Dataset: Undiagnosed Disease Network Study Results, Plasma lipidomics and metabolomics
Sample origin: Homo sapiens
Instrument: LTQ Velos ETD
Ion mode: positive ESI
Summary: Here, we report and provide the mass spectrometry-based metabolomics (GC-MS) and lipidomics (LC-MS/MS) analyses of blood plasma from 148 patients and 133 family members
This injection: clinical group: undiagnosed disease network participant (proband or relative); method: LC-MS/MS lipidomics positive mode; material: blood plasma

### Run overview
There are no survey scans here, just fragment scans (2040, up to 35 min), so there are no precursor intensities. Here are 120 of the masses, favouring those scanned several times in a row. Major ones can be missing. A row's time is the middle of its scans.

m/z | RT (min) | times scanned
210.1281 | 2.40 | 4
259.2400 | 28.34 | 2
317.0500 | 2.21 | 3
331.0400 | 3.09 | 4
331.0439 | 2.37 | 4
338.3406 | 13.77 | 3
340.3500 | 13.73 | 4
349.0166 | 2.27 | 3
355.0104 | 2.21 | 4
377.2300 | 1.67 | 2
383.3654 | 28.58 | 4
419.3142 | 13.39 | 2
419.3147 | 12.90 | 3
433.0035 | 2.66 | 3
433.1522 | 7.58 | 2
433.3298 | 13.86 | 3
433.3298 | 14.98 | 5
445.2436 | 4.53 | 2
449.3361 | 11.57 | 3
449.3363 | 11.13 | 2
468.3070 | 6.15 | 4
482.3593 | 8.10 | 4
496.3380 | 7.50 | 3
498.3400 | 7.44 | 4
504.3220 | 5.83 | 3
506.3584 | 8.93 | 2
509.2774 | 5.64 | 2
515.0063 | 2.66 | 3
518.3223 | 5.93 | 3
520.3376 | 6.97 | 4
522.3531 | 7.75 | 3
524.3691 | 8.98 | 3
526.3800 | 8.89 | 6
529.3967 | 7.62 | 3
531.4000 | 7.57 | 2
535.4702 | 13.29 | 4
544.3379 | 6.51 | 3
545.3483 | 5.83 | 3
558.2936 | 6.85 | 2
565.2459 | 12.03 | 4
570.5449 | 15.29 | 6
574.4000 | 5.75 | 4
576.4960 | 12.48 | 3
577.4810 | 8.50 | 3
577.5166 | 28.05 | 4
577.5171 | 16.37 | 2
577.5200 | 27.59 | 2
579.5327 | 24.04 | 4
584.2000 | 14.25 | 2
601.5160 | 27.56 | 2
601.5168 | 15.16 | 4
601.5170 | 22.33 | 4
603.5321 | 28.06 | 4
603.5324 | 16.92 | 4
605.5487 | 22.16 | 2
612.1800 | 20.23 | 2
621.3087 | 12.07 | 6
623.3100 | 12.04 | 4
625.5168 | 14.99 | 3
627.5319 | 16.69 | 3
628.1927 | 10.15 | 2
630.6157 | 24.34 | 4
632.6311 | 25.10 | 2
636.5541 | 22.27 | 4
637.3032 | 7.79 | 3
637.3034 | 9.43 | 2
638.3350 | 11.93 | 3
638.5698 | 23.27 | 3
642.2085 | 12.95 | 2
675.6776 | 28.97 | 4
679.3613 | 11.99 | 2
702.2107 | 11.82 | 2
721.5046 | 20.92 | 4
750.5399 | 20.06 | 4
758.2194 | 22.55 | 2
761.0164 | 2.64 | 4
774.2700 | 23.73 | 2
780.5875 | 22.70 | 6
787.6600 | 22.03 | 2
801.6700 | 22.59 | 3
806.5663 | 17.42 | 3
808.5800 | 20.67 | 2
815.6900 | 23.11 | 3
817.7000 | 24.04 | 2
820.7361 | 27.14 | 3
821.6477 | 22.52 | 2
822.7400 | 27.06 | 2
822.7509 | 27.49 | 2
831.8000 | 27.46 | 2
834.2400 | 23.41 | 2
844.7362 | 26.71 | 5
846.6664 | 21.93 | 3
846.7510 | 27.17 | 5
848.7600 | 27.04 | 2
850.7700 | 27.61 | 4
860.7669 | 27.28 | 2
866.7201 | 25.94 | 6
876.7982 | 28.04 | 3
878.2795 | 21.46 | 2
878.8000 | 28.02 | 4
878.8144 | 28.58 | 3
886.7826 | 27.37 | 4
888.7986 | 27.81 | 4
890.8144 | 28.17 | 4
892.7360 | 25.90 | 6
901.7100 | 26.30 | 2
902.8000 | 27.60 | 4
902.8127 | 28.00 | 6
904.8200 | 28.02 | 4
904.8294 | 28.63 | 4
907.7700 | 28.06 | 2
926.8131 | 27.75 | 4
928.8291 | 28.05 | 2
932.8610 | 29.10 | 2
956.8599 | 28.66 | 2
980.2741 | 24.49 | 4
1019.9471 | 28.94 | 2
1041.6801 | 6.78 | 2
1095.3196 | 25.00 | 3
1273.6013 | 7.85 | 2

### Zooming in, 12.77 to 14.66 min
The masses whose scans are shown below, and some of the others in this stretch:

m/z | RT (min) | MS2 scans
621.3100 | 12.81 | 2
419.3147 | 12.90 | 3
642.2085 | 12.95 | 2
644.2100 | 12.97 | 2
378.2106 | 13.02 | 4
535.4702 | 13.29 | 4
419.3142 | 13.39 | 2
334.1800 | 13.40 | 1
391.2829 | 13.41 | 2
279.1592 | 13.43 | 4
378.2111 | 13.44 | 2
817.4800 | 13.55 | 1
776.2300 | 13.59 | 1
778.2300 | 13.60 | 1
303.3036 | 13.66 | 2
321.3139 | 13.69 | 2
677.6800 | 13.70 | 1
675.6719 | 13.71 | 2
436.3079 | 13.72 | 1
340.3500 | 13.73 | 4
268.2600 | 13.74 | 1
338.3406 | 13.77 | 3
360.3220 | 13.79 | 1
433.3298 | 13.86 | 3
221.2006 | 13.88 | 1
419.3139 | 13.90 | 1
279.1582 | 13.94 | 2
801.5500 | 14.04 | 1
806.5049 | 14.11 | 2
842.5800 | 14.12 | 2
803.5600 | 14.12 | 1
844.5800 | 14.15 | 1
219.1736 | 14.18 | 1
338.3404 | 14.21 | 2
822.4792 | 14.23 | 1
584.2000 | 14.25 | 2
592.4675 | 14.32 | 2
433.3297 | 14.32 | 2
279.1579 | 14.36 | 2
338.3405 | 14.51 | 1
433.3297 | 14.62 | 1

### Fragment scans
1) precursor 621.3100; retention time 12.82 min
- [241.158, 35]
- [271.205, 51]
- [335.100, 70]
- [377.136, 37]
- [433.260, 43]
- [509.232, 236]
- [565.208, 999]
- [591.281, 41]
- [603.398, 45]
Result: Tentative composition C33H51O7P2+. This scan alone may not settle the call. Much of the strong signal is not assigned to this ion.

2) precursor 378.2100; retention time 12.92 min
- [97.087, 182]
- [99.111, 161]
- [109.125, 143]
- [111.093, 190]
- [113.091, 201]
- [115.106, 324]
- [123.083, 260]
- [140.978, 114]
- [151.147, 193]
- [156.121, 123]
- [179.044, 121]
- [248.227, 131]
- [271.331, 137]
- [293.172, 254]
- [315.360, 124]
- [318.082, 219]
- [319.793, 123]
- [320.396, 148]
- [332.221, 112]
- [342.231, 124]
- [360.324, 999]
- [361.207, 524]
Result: No annotation.

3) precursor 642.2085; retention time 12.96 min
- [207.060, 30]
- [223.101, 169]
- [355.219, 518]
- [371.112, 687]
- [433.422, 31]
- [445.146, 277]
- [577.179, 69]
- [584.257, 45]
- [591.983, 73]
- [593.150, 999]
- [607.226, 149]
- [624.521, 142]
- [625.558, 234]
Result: Likely siloxane background ion. This scan alone may not settle the call.

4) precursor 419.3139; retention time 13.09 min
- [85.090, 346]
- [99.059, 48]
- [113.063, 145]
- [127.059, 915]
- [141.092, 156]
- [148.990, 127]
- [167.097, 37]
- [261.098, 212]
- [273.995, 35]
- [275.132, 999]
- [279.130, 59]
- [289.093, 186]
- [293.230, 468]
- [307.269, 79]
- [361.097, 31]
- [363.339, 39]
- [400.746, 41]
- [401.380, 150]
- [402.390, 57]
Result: Composition C26H43O4+; not identified further. This scan alone may not settle the call. Much of the strong signal is not assigned to this ion.

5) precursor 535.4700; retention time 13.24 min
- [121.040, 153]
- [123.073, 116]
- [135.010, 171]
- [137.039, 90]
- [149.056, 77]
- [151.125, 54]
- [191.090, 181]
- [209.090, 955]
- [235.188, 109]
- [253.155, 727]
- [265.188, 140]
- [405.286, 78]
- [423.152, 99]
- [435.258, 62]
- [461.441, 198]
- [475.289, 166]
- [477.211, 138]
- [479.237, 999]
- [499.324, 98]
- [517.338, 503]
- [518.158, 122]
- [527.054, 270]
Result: Composition C34H63O4+; not identified further. This scan alone may not settle the call. Much of the strong signal is not assigned to this ion.

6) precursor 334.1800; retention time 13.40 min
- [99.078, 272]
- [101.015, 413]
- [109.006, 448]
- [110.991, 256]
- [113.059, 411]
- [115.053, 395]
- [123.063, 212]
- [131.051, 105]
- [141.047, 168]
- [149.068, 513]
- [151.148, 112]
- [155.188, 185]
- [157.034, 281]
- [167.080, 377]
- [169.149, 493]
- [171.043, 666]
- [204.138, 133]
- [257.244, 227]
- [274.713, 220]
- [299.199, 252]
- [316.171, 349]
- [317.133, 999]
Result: Precursor loses H2O to 316.171. By mass alone: 151.148 C11H19+.

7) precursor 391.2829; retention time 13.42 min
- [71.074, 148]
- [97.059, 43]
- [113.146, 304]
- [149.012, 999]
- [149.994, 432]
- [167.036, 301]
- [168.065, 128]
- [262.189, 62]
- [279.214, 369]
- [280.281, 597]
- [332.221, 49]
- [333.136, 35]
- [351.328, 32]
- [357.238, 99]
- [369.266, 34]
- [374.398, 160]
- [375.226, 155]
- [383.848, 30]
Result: Tentative composition C24H39O4+. This scan alone may not settle the call. Much of the strong signal is not assigned to this ion.

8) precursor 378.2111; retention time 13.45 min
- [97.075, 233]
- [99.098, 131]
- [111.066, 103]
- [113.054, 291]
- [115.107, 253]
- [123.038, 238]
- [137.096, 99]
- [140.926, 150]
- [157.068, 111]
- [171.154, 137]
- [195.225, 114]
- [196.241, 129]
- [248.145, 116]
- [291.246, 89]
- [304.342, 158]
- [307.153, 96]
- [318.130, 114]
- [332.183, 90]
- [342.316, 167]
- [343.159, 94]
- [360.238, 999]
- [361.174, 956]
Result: Tentative composition C17H32NO8+. This scan alone may not settle the call. Much of the strong signal is not assigned to this ion.

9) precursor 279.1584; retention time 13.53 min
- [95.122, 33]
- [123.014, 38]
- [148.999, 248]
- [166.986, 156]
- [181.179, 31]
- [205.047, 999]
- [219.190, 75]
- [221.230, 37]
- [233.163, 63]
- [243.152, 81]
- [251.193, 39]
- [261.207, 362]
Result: Composition C16H23O4+; not identified further. This scan alone may not settle the call. Much of the strong signal is not assigned to this ion.

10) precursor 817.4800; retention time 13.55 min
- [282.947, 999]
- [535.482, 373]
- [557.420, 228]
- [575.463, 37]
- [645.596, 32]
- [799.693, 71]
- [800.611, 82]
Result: Composition C40H75NaO13P+; not identified further. This scan alone may not settle the call.

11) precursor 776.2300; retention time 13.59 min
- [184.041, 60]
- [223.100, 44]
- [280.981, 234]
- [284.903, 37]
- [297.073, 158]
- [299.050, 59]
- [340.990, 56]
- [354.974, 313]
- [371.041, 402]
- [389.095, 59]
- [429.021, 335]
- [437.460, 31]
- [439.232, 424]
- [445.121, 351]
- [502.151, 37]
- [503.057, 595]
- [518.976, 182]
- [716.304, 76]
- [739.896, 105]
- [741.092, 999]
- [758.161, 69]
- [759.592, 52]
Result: Likely siloxane background ion. This scan alone may not settle the call.

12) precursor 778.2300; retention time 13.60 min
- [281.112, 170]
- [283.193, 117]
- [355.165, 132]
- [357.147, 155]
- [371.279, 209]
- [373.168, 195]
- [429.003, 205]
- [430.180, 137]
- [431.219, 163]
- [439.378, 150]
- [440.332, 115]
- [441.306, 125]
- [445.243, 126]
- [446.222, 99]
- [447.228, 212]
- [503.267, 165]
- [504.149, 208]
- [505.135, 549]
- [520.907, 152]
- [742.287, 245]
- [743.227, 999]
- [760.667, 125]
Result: Likely siloxane background ion. This scan alone may not settle the call.

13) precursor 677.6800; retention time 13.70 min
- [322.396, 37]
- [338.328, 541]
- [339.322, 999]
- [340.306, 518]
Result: Tentative composition C44H87N2O2+. The selected precursor is its M+2 isotope peak.

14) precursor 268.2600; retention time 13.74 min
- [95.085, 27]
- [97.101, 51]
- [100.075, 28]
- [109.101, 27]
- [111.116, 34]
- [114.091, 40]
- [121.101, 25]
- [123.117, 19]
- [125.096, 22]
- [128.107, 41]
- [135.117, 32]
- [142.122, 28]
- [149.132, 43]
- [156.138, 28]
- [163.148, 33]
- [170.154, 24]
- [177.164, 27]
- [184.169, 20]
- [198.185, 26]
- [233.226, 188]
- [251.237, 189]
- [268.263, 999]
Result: C17H34NO+; most likely C17H33NO as [M+H]+. No structure assigned.
Peaks: 95.085 = C7H11+; 97.101 = C7H13+; 100.075 = C5H10NO+; 109.101 = C8H13+; 111.116 = C8H15+; 114.091 = C6H12NO+; 121.101 = C9H13+; 123.117 = C9H15+; 125.096 = C8H13O+; 128.107 = C7H14NO+; 135.117 = C10H15+; 142.122 = C8H16NO+; 156.138 = C9H18NO+; 170.154 = C10H20NO+; 184.169 = C11H22NO+; 198.185 = C12H24NO+; 233.226 = C17H29+; 251.237 = C17H31O+; 268.263 = C17H34NO+ (precursor)

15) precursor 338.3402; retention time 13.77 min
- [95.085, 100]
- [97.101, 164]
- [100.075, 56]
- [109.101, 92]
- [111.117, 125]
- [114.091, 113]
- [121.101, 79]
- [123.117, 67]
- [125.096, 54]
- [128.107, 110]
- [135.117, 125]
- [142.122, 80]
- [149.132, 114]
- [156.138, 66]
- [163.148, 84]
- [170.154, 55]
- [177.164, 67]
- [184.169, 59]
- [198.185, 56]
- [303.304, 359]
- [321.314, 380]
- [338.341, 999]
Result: [M+H]+ of FA 22:1 amide, C22H43NO; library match, given at the level the spectrum supports. Class: fatty acid amide.
Peaks: 97.101 = C7H13+; 109.101 = C8H13+; 111.117 = C8H15+; 114.091 = C6H12NO+; 121.101 = C9H13+; 123.117 = C9H15+; 128.107 = C7H14NO+; 135.117 = C10H15+; 142.122 = C8H16NO+; 149.132 = C11H17+; 156.138 = C9H18NO+; 163.148 = C12H19+; 170.154 = C10H20NO+; 177.164 = C13H21+; 184.169 = C11H22NO+; 198.185 = C12H24NO+; 303.304 = C22H39+; 321.314 = C22H41O+; 338.341 = C22H44NO+ (precursor)

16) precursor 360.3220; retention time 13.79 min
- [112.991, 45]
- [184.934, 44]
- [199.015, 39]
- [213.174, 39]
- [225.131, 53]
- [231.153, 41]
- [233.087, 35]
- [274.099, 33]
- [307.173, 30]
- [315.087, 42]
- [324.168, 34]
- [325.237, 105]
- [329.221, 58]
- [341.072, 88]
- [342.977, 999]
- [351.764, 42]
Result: Comes out with scan 15, and together they fit one molecule, C22H43NO, as [M+H]+ there and [M+Na]+ here. That would make the ion C22H43NNaO+.

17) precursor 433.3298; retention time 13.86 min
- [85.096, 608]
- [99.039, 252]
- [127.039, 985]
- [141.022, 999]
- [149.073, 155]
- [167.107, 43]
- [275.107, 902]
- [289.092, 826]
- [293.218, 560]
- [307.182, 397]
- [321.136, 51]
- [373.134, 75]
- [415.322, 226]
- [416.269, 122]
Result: Tentative composition C27H45O4+. Much of the strong signal is not assigned to this ion.

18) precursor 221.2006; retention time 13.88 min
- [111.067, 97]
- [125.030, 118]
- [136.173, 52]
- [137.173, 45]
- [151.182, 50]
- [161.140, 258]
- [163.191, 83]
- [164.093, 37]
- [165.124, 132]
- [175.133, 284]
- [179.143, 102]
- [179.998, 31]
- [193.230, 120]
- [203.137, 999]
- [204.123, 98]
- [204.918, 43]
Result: No confident match or formula.

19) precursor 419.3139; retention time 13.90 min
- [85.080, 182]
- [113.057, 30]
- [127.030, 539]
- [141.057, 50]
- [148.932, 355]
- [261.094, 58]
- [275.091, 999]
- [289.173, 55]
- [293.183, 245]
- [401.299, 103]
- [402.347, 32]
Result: Composition C26H43O4+; not identified further. This scan alone may not settle the call. Much of the strong signal is not assigned to this ion.

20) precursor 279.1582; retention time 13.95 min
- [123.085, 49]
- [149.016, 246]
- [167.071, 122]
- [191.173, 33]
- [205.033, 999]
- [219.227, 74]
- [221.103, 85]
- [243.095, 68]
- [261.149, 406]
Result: Tentative composition C16H23O4+. Much of the strong signal is not assigned to this ion.

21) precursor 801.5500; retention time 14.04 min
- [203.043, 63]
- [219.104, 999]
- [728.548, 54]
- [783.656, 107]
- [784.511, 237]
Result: C48H73N4O6+; most likely C48H69N3O6 as [M+NH4]+. No structure assigned. Likely class: Benzene and substituted derivatives. Another ion of the same compound would help confirm this.
Peaks: 219.104 = C16H13N+•

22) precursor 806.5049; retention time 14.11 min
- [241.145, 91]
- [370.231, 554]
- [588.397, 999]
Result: Elutes with scan 21, and the two masses fit one molecule, C48H69N3O6, as [M+NH4]+ there and [M+Na]+ here. That would make the ion C48H69N3NaO6+.
Peaks: 370.231 = C16H33N3NaO5+

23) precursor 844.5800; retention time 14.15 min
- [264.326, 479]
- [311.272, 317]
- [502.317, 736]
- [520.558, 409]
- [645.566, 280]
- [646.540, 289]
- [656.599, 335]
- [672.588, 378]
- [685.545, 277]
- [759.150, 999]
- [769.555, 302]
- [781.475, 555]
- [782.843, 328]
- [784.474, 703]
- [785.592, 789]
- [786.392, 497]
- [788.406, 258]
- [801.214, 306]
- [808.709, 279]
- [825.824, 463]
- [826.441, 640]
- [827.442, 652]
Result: Tentative composition C49H83NO8P+. This scan alone may not settle the call.

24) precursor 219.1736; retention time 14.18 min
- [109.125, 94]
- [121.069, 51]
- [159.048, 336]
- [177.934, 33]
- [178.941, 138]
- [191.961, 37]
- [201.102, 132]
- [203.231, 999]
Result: Tentative composition C15H23O+. This scan alone may not settle the call. Much of the strong signal is not assigned to this ion.

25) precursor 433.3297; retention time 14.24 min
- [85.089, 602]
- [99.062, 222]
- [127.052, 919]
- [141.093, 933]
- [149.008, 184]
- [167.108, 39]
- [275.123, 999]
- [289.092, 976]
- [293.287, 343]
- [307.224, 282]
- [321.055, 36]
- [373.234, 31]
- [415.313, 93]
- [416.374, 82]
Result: Tentative composition C27H45O4+. This scan alone may not settle the call. Much of the strong signal is not assigned to this ion.

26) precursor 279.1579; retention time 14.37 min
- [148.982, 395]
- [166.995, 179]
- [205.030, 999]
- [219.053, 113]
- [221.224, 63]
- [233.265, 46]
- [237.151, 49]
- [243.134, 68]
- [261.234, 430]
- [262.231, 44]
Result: Composition C16H23O4+; not identified further. This scan alone may not settle the call. Much of the strong signal is not assigned to this ion.

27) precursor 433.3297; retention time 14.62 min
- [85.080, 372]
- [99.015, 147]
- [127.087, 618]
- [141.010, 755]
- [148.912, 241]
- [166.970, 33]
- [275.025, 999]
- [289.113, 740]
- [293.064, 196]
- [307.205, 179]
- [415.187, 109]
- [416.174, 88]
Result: Tentative composition C27H45O4+. This scan alone may not settle the call. Much of the strong signal is not assigned to this ion.

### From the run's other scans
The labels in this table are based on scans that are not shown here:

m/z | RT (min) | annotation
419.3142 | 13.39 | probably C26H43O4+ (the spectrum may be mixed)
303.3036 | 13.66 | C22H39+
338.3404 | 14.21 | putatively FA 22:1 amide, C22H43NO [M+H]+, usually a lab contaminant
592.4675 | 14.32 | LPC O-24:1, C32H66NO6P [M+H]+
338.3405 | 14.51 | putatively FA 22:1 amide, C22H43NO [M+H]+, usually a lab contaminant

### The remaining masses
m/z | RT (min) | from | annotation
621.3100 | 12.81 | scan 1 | tentatively C33H51O7P2+ (the spectrum may be mixed)
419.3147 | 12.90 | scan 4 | probably C26H43O4+ (the spectrum may be mixed)
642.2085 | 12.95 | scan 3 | probably a siloxane background ion
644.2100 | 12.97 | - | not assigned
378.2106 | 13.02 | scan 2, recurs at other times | not assigned (perhaps background, or a peak's tail)
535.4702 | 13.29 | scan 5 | probably C34H63O4+ (the spectrum may be mixed)
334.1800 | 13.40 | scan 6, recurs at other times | not assigned (perhaps background, or a peak's tail)
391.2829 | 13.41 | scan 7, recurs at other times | tentatively C24H39O4+ (the spectrum may be mixed) (perhaps background, or a peak's tail)
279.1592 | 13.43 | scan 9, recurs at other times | probably C16H23O4+ (the spectrum may be mixed) (perhaps background, or a peak's tail)
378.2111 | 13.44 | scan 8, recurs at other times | tentatively C17H32NO8+ (the spectrum may be mixed) (perhaps background, or a peak's tail)
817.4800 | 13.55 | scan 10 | probably C40H75NaO13P+
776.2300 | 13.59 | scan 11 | probably a siloxane background ion
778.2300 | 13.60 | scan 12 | probably a siloxane background ion
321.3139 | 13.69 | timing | probably [M+H-NH3]+ of the molecule that gives 338.3406 (putatively FA 22:1 amide), usually a lab contaminant
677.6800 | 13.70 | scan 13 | perhaps an isotope peak of C44H87N2O2+
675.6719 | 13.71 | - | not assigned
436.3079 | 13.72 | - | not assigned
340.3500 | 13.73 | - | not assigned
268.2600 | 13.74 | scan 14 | probably C17H33NO [M+H]+
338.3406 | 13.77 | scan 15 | putatively FA 22:1 amide, C22H43NO [M+H]+, usually a lab contaminant
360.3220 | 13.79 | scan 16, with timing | probably [M+Na]+ of the molecule that gives 338.3406 (putatively FA 22:1 amide), usually a lab contaminant
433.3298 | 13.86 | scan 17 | tentatively C27H45O4+ (the spectrum may be mixed)
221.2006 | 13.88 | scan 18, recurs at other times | not assigned (perhaps background, or a peak's tail)
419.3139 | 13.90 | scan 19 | probably C26H43O4+ (the spectrum may be mixed)
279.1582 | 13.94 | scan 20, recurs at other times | tentatively C16H23O4+ (the spectrum may be mixed) (perhaps background, or a peak's tail)
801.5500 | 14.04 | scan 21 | probably C48H69N3O6 [M+NH4]+
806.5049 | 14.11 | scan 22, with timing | probably [M+Na]+ of the molecule that gives 801.5500 (C48H69N3O6)
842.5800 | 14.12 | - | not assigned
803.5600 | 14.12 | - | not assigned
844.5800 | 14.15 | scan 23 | tentatively C49H83NO8P+
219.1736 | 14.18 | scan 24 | tentatively C15H23O+ (the spectrum may be mixed)
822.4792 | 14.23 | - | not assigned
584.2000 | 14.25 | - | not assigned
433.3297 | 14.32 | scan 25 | tentatively C27H45O4+ (the spectrum may be mixed)
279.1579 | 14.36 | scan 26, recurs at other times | probably C16H23O4+ (the spectrum may be mixed) (perhaps background, or a peak's tail)
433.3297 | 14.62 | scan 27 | tentatively C27H45O4+ (the spectrum may be mixed)

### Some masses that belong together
- At 13.77 min, 3 masses probably come from one molecule, putatively FA 22:1 amide (C22H43NO), usually a lab contaminant: 338.3406 [M+H]+, 360.3220 [M+Na]+ and 321.3139 [M+H-NH3]+.
- At 14.04 min, 2 masses probably come from one molecule, C48H69N3O6: 801.5500 [M+NH4]+ and 806.5049 [M+Na]+.